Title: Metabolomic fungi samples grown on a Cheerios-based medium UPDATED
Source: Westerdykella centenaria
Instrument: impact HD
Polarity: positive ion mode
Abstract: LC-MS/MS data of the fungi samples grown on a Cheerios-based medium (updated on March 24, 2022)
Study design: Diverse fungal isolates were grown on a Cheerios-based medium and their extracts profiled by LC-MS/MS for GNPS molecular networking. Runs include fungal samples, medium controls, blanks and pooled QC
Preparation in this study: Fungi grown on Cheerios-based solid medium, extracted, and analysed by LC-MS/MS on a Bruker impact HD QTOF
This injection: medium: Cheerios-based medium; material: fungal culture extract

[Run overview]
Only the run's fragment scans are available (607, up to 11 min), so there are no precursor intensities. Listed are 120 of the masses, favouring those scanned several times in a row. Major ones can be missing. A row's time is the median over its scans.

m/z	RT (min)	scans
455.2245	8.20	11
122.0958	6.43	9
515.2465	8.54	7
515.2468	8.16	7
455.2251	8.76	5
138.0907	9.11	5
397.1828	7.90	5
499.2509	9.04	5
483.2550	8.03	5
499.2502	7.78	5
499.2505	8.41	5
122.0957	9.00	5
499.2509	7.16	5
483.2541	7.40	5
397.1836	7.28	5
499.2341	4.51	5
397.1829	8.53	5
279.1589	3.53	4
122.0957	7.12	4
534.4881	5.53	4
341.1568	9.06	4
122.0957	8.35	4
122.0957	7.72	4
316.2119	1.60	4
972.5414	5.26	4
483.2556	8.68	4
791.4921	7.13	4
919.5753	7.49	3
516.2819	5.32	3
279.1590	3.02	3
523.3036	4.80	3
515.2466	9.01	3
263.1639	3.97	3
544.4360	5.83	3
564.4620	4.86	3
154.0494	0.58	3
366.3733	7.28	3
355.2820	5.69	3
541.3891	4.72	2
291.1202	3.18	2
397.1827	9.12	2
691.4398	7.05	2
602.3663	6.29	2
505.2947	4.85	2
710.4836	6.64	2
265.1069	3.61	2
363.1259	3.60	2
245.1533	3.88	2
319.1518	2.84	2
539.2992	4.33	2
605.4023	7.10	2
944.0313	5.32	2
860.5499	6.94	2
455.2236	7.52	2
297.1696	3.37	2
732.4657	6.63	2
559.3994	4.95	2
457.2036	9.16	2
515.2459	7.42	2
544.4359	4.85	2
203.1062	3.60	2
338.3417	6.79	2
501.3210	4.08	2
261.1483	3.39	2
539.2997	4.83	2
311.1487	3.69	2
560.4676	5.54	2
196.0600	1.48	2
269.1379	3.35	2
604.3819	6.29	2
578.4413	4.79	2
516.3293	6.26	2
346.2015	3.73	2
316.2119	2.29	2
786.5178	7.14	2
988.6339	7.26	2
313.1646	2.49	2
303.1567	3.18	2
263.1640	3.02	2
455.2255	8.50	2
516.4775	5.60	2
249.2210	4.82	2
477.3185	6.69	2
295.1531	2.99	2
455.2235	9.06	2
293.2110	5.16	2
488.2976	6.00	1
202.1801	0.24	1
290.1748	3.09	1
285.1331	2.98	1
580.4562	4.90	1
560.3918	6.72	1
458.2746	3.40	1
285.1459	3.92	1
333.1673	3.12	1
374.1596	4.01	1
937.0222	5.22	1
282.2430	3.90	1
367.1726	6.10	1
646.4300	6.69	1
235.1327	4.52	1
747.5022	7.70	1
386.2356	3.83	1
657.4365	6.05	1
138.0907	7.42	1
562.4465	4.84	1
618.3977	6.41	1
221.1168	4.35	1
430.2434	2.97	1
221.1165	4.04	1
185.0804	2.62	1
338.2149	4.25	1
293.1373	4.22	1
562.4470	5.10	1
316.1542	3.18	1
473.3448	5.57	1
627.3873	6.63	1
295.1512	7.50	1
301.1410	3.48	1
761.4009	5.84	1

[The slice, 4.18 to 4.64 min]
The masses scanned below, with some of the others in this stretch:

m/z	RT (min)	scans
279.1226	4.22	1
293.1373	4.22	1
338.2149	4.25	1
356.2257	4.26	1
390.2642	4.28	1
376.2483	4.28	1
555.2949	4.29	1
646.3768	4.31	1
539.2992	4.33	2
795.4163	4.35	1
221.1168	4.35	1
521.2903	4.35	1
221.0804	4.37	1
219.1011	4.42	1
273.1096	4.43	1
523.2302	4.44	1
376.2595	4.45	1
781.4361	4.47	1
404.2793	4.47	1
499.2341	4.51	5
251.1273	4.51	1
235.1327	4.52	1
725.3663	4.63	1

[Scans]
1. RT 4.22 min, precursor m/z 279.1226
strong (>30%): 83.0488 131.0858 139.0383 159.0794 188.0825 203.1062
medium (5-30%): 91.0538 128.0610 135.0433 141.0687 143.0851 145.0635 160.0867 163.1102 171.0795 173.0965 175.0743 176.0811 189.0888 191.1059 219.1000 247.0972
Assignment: Ion C15H19O5+, likely [M+H]+ of C15H18O5; structure open. Confidence 0.84.
Assigned peaks:
83.0488 C5H7O+
91.0538 C7H7+
128.0610 C10H8+•
131.0858 C10H11+
135.0433 C8H7O2+
139.0383 C7H7O3+
141.0687 C11H9+
143.0851 C11H11+
145.0635 C10H9O+
159.0794 C11H11O+
160.0867 C11H12O+•
163.1102 C11H15O+
171.0795 C12H11O+
173.0965 C12H13O+
175.0743 C11H11O2+
188.0825 C12H12O2+•
191.1059 C12H15O2+ loss of C3H4O3
203.1062 C13H15O2+ loss of C2H4O3
219.1000 C13H15O3+ loss of C2H4O2
247.0972 C14H15O4+ loss of CH4O

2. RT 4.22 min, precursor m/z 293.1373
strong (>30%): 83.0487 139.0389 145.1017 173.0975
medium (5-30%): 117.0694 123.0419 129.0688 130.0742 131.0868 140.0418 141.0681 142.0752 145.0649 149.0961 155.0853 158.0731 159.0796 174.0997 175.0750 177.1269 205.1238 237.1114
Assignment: Tentative composition C16H21O5+. Confidence 0.83.
Chance of each structure for C16H20O5 [M+H]+:
0.14 COC(=O)C1(C)C2=CC=CC(=O)C2(C)CCC1OC(C)=O
0.12 CC(=O)OC1C2CC(=O)OC2CC(C)C2C=CC(=O)C21C
0.11 COC(=O)C1CC=C(COC(C)=O)CC2(C)C(=O)CC=C12
0.63 none of these
Assigned peaks:
83.0487 C5H7O+
117.0694 C9H9+
129.0688 C10H9+
139.0389 C7H7O3+
145.0649 C10H9O+
145.1017 C11H13+
149.0961 C10H13O+
155.0853 C12H11+
158.0731 C11H10O+•
159.0796 C11H11O+
175.0750 C11H11O2+
177.1269 C12H17O+
237.1114 C13H17O4+ loss of C3H4O

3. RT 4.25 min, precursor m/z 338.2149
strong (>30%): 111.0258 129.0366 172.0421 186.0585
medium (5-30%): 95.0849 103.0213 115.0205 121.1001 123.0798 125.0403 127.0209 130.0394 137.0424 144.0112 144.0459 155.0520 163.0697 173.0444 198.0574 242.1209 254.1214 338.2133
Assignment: Tentative composition C19H32NO2S+. Confidence 0.58.
Assigned peaks:
95.0849 C7H11+
103.0213 C4H7OS+
111.0258 C6H7S+
115.0205 C5H7OS+
121.1001 C9H13+
127.0209 C6H7OS+
129.0366 C6H9OS+
137.0424 C8H9S+
144.0112 C5H6NO2S+
155.0520 C8H11OS+
172.0421 C7H10NO2S+
186.0585 C8H12NO2S+
198.0574 C9H12NO2S+
242.1209 C12H20NO2S+ loss of C7H12
254.1214 C13H20NO2S+ loss of C6H12
338.2133 C19H32NO2S+ precursor

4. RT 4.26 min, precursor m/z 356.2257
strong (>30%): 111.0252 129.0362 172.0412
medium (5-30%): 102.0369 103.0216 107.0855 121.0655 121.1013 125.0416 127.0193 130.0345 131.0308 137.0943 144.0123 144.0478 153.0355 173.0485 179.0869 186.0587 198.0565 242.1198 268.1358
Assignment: Tentative composition C19H34NO3S+. Confidence 0.58.
Assigned peaks:
102.0369 C4H8NS+
103.0216 C4H7OS+
107.0855 C8H11+
111.0252 C6H7S+
121.0655 C8H9O+
121.1013 C9H13+
125.0416 C7H9S+
129.0362 C6H9OS+
144.0123 C5H6NO2S+
144.0478 C6H10NOS+
153.0355 C8H9OS+
172.0412 C7H10NO2S+
186.0587 C8H12NO2S+
198.0565 C9H12NO2S+
242.1198 C12H20NO2S+
268.1358 C14H22NO2S+ loss of C5H12O

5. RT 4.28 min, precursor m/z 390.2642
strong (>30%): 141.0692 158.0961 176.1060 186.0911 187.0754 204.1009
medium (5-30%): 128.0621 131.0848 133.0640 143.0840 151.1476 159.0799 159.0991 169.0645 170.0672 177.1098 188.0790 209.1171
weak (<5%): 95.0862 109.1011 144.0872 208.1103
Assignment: Tentative composition C23H36NO4+. Confidence 0.63.
Assigned peaks:
95.0862 C7H11+
109.1011 C8H13+
131.0848 C10H11+
133.0640 C9H9O+
141.0692 C11H9+
151.1476 C11H19+
158.0961 C11H12N+
159.0799 C11H11O+
169.0645 C12H9O+
176.1060 C11H14NO+
186.0911 C12H12NO+
187.0754 C12H11O2+
204.1009 C12H14NO2+
208.1103 C15H14N+
209.1171 C12H17O3+

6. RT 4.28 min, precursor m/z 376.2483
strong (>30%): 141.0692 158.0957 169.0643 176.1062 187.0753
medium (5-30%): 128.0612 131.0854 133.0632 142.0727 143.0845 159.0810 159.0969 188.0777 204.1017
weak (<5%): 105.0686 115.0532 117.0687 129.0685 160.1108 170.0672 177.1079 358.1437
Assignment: Tentative composition C22H34NO4+. Confidence 0.82.
Assigned peaks:
128.0612 C10H8+•
131.0854 C10H11+
141.0692 C11H9+
143.0845 C11H11+
158.0957 C11H12N+
159.0810 C11H11O+
169.0643 C12H9O+
176.1062 C11H14NO+
187.0753 C12H11O2+
204.1017 C12H14NO2+

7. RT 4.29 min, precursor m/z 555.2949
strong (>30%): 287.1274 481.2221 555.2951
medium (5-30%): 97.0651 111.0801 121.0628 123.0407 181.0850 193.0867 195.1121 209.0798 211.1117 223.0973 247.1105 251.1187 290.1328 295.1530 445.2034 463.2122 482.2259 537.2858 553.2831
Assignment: Tentative composition C32H43O8+. Confidence 0.81.
Assigned peaks:
97.0651 C6H9O+
111.0801 C7H11O+
181.0850 C10H13O3+
193.0867 C11H13O3+
209.0798 C11H13O4+
211.1117 C15H15O+
223.0973 C12H15O4+
247.1105 C18H15O+
287.1274 C17H19O4+
295.1530 C16H23O5+
481.2221 C28H33O7+ loss of C4H10O
537.2858 C32H41O7+ loss of H2O
555.2951 C32H43O8+ precursor

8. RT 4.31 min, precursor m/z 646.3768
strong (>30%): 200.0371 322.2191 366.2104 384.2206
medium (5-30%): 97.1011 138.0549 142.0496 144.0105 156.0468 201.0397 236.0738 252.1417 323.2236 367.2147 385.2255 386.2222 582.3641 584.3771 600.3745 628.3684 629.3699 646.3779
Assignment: Candidate ion formulas, none certain: C36H56NO7S+, score 0.60. If right, neutral C36H55NO7S, [M+H]+. Assuming C36H56NO7S+: peaks explained: 628.3684 C36H54NO6S+, 600.3745 C35H54NO5S+, 584.3771 C35H54NO4S+, 582.3641 C35H52NO4S+, 384.2206 C20H34NO4S+, 366.2104 C20H32NO3S+, 322.2191 C19H32NOS+, 236.0738 C12H14NO2S+, 200.0371 C8H10NO3S+, 156.0468 C7H10NOS+, 144.0105 C5H6NO2S+, 142.0496 C6H8NO3+, 138.0549 C7H8NO2+, 97.1011 C7H13+.

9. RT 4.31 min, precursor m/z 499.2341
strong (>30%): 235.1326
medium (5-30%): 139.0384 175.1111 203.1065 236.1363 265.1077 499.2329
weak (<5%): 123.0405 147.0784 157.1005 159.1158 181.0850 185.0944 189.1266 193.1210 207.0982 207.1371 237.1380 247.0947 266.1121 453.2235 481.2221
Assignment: Ion C28H35O8+, likely [M+H]+ of C28H34O8; structure open. Confidence 0.74.
Assigned peaks:
139.0384 C7H7O3+
175.1111 C12H15O+
203.1065 C13H15O2+
207.1371 C13H19O2+
235.1326 C14H19O3+
265.1077 C14H17O5+
453.2235 C27H33O6+ loss of CH2O2
499.2329 C28H35O8+ precursor

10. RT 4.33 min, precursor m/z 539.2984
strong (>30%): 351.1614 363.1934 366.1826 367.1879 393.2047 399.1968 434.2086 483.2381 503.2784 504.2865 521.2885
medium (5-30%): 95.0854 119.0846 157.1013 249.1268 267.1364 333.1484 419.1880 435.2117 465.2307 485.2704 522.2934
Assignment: Tentative composition C32H43O7+. Confidence 0.64.
Assigned peaks:
95.0854 C7H11+
119.0846 C9H11+
157.1013 C12H13+
249.1268 C18H17O+
267.1364 C18H19O2+
333.1484 C22H21O3+
363.1934 C24H27O3+
366.1826 C23H26O4+•
367.1879 C23H27O4+
393.2047 C25H29O4+
434.2086 C27H30O5+•
483.2381 C28H35O7+ loss of C4H8
485.2704 C32H37O4+ loss of 3 H2O
503.2784 C32H39O5+ loss of 2 H2O
504.2865 C32H40O5+•
521.2885 C32H41O6+ loss of H2O

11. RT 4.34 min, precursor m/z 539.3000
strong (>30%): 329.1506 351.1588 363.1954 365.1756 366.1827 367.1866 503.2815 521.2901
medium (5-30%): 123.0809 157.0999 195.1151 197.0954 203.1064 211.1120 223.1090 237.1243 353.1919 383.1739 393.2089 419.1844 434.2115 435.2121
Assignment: Tentative composition C32H43O7+. Confidence 0.64.
Assigned peaks:
157.0999 C12H13+
195.1151 C15H15+
197.0954 C14H13O+
203.1064 C13H15O2+
211.1120 C15H15O+
351.1588 C22H23O4+
363.1954 C24H27O3+
365.1756 C23H25O4+
366.1827 C23H26O4+•
503.2815 C32H39O5+ loss of 2 H2O
521.2901 C32H41O6+ loss of H2O

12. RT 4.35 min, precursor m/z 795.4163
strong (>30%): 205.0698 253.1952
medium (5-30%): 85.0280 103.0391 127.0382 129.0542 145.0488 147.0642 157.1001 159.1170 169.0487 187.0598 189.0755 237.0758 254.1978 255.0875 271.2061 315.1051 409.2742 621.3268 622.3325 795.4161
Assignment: By mass alone: 159.1170 C12H15+, 103.0391 C4H7O3+, 85.0280 C4H5O2+.

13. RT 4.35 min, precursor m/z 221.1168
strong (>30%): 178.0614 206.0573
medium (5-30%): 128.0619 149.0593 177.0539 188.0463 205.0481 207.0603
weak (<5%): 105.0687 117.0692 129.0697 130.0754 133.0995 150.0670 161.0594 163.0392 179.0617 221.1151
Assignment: Ion C13H17O3+, likely [M+H]+ of C13H16O3; structure open.

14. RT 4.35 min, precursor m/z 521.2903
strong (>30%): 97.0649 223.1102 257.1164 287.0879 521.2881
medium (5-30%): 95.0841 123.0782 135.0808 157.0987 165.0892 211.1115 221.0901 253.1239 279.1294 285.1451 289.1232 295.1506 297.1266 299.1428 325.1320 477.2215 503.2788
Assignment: Precursor loses H2O to 503.2788. By mass alone: 135.0808 C9H11O+.

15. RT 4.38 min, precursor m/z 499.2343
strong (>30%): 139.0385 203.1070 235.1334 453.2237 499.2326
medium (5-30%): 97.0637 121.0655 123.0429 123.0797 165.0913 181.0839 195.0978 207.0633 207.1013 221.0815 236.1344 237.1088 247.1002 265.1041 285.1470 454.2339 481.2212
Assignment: Tentative composition C28H35O8+. Confidence 0.63.
Assigned peaks:
97.0637 C6H9O+
121.0655 C8H9O+
139.0385 C7H7O3+
165.0913 C10H13O2+
203.1070 C13H15O2+
207.0633 C11H11O4+
207.1013 C12H15O3+
221.0815 C12H13O4+
235.1334 C14H19O3+
285.1470 C18H21O3+
453.2237 C27H33O6+ loss of CH2O2
454.2339 C27H34O6+•
481.2212 C28H33O7+ loss of H2O
499.2326 C28H35O8+ precursor

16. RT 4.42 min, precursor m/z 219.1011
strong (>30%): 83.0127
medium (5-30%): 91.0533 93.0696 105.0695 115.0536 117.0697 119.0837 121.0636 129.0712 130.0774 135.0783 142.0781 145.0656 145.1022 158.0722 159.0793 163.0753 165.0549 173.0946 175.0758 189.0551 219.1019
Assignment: Ion formula C13H15O3+; adduct and structure open. Confidence 1.00.
Assigned peaks:
83.0127 C4H3O2+
91.0533 C7H7+
93.0696 C7H9+
105.0695 C8H9+
115.0536 C9H7+
117.0697 C9H9+
121.0636 C8H9O+ loss of C5H6O2
130.0774 C10H10+•
145.0656 C10H9O+ loss of C3H6O2
158.0722 C11H10O+•
159.0793 C11H11O+ loss of C2H4O2
163.0753 C10H11O2+ loss of C3H4O
165.0549 C9H9O3+ loss of C4H6
173.0946 C12H13O+ loss of CH2O2
175.0758 C11H11O2+ loss of C2H4O
189.0551 C11H9O3+ loss of C2H6
219.1019 C13H15O3+ precursor

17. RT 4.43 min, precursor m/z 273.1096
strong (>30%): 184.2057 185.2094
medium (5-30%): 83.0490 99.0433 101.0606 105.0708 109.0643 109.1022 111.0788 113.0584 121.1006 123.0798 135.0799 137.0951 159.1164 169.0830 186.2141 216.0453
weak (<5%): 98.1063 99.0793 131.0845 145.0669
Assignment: Ion formula C14H18NaO4+; adduct and structure open. This ion alone may not settle the call. Much of the strong signal is not assigned to this ion.

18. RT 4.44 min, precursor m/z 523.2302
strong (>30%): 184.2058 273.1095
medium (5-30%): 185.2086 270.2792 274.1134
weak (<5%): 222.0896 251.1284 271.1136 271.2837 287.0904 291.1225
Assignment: Ion formula C28H36NaO8+; adduct and structure open. This ion alone may not settle the call. Much of the strong signal is not assigned to this ion.

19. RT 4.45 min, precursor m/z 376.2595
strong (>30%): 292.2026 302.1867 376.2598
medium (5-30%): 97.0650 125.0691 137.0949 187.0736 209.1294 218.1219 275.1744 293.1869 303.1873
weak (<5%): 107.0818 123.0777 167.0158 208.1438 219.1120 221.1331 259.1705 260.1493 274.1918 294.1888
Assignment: Tentative composition C21H34N3O3+. Confidence 0.63.
Chance of each structure for C21H33N3O3 [M+H]+:
0.44 CC(C)(C)C(=O)Nc1cc(NC(=O)C(C)(C)C)cc(NC(=O)C(C)(C)C)c1
0.56 none of these
Assigned peaks:
97.0650 C6H9O+
107.0818 C3H11N2O2+
137.0949 C9H13O+
208.1438 C11H18N3O+
209.1294 C11H17N2O2+
219.1120 C12H15N2O2+
259.1705 C17H23O2+
274.1918 C16H24N3O+
275.1744 C16H23N2O2+
293.1869 C16H25N2O3+ loss of C5H9N
302.1867 C17H24N3O2+ loss of C4H10O
376.2598 C21H34N3O3+ precursor

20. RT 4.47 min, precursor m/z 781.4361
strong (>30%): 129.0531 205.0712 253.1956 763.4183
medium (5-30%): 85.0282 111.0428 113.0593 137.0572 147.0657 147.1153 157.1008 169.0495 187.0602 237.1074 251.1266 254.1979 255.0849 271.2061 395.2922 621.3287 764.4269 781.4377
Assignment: Ion C41H65O14+, likely [M+H]+ of C41H64O14; structure open. Confidence 0.87.
Assigned peaks:
85.0282 C4H5O2+
111.0428 C6H7O2+
113.0593 C6H9O2+
147.0657 C6H11O4+
147.1153 C11H15+
157.1008 C12H13+
169.0495 C8H9O4+
187.0602 C8H11O5+
205.0712 C8H13O6+
251.1266 C14H19O4+
253.1956 C19H25+
255.0849 C12H15O6+
271.2061 C19H27O+
395.2922 C27H39O2+
621.3287 C33H49O11+
764.4269 C41H64O13+•
781.4377 C41H65O14+ precursor

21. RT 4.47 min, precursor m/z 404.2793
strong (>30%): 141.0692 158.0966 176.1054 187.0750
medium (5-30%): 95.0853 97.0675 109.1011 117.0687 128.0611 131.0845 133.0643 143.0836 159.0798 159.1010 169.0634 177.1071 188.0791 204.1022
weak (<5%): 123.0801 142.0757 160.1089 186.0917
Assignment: Tentative composition C24H38NO4+. Confidence 0.87.
Assigned peaks:
95.0853 C7H11+
109.1011 C8H13+
117.0687 C9H9+
128.0611 C10H8+•
131.0845 C10H11+
133.0643 C9H9O+
141.0692 C11H9+
158.0966 C11H12N+
159.0798 C11H11O+
169.0634 C12H9O+
176.1054 C11H14NO+
186.0917 C12H12NO+
187.0750 C12H11O2+
204.1022 C12H14NO2+

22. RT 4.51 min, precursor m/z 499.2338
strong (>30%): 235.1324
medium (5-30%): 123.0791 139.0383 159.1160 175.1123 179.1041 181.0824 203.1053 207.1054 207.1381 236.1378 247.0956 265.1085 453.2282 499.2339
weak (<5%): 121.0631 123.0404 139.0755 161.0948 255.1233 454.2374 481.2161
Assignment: Ion C28H35O8+, likely [M+H]+ of C28H34O8; structure open. Confidence 0.73.
Assigned peaks:
139.0383 C7H7O3+
139.0755 C8H11O2+
159.1160 C12H15+
161.0948 C11H13O+
175.1123 C12H15O+
203.1053 C13H15O2+
207.1381 C13H19O2+
235.1324 C14H19O3+
247.0956 C14H15O4+
255.1233 C13H19O5+
265.1085 C14H17O5+
453.2282 C27H33O6+ loss of CH2O2
499.2339 C28H35O8+ precursor

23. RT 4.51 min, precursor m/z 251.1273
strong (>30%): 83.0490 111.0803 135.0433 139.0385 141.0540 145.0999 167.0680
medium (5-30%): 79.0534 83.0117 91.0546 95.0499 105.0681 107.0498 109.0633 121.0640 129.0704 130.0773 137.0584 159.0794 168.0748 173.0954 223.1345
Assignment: Ion C14H19O4+, likely [M+H]+ of C14H18O4; structure open. Confidence 0.80.
Chance of each structure:
0.08 CC=C(C)C1OC1(C)c1cc(OC)c(C)c(=O)o1 as [M+H]+ (in silico)
0.04 COc1cc(C(C)(O)C=C(C)C(C)O)oc(=O)c1C as [M+H-H2O]+
0.88 none of these
Assigned peaks:
79.0534 C6H7+
83.0117 C4H3O2+
83.0490 C5H7O+
91.0546 C7H7+
95.0499 C6H7O+
107.0498 C7H7O+
111.0803 C7H11O+
121.0640 C8H9O+
129.0704 C10H9+
130.0773 C10H10+•
135.0433 C8H7O2+
139.0385 C7H7O3+
141.0540 C7H9O3+
145.0999 C11H13+
159.0794 C11H11O+ loss of C3H8O3
173.0954 C12H13O+ loss of C2H6O3

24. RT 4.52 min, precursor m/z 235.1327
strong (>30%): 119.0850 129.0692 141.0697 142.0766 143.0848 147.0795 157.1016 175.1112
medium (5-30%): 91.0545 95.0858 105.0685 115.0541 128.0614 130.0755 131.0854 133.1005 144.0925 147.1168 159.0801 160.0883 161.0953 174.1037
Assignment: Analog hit: Aerugidiol | CC1=CC(=O)C(=C(C)C)CC2C(C)(O)CCC12O | [M+H-H2O]+ | delta +1.9793 | +O -CH2. That gives C14H19O3+. The formula is firmer than the structure.
Assigned peaks:
91.0545 C7H7+
95.0858 C7H11+
105.0685 C8H9+
115.0541 C9H7+
119.0850 C9H11+
128.0614 C10H8+•
129.0692 C10H9+
131.0854 C10H11+
133.1005 C10H13+
141.0697 C11H9+
142.0766 C11H10+•
143.0848 C11H11+ loss of C3H8O3
144.0925 C11H12+•
147.0795 C10H11O+ loss of C4H8O2
147.1168 C11H15+ loss of C3H4O3
157.1016 C12H13+ loss of C2H6O3
159.0801 C11H11O+ loss of C3H8O2
160.0883 C11H12O+•
161.0953 C11H13O+ loss of C3H6O2
175.1112 C12H15O+ loss of C2H4O2

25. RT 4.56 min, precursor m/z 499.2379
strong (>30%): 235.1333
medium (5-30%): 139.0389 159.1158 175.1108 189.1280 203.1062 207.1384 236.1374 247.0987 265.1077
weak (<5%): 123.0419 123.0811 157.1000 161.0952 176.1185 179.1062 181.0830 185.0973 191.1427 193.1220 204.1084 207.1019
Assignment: Ion formula C28H35O8+; adduct and structure open. Confidence 0.99.
Assigned peaks:
139.0389 C7H7O3+
159.1158 C12H15+
175.1108 C12H15O+
189.1280 C13H17O+
191.1427 C13H19O+
203.1062 C13H15O2+
207.1384 C13H19O2+
235.1333 C14H19O3+
265.1077 C14H17O5+

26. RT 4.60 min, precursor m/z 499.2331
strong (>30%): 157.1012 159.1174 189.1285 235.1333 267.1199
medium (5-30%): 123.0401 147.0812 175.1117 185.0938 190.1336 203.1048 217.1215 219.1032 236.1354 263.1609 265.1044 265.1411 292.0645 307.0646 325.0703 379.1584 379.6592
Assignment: Tentative composition C28H35O8+. Confidence 0.60.
Assigned peaks:
147.0812 C10H11O+
157.1012 C12H13+
159.1174 C12H15+
175.1117 C12H15O+
203.1048 C13H15O2+
217.1215 C14H17O2+
235.1333 C14H19O3+
265.1044 C14H17O5+
265.1411 C15H21O4+
325.0703 C18H13O6+

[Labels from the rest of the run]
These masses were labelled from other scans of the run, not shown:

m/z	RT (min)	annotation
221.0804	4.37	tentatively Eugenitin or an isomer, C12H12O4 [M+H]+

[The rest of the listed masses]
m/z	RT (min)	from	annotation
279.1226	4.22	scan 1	probably C15H18O5 [M+H]+
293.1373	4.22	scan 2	tentatively C16H21O5+
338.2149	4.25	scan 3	tentatively C19H32NO2S+
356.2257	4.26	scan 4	tentatively C19H34NO3S+
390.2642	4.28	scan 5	tentatively C23H36NO4+
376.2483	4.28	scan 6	tentatively C22H34NO4+
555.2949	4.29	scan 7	tentatively C32H43O8+
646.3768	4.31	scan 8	unknown
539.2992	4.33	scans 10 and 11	tentatively C32H43O7+
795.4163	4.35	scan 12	unknown
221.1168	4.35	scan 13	probably C13H16O3 [M+H]+
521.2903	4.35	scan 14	unknown
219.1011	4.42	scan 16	C13H15O3+
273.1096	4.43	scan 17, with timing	probably [M+Na]+ of the molecule that gives 251.1273 (C14H18O4)
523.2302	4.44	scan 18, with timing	probably [2M+Na]+ of the molecule that gives 251.1273 (C14H18O4)
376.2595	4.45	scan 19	tentatively C21H34N3O3+
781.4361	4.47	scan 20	probably C41H64O14 [M+H]+
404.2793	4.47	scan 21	tentatively C24H38NO4+
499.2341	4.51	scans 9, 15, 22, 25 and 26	probably C28H34O8 [M+H]+
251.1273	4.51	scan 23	probably C14H18O4 [M+H]+
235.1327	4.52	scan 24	C14H19O3+
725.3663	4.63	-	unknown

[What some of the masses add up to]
- At 4.51 min, 3 masses probably come from one molecule, C14H18O4: 251.1273 [M+H]+, 273.1096 [M+Na]+ and 523.2302 [2M+Na]+.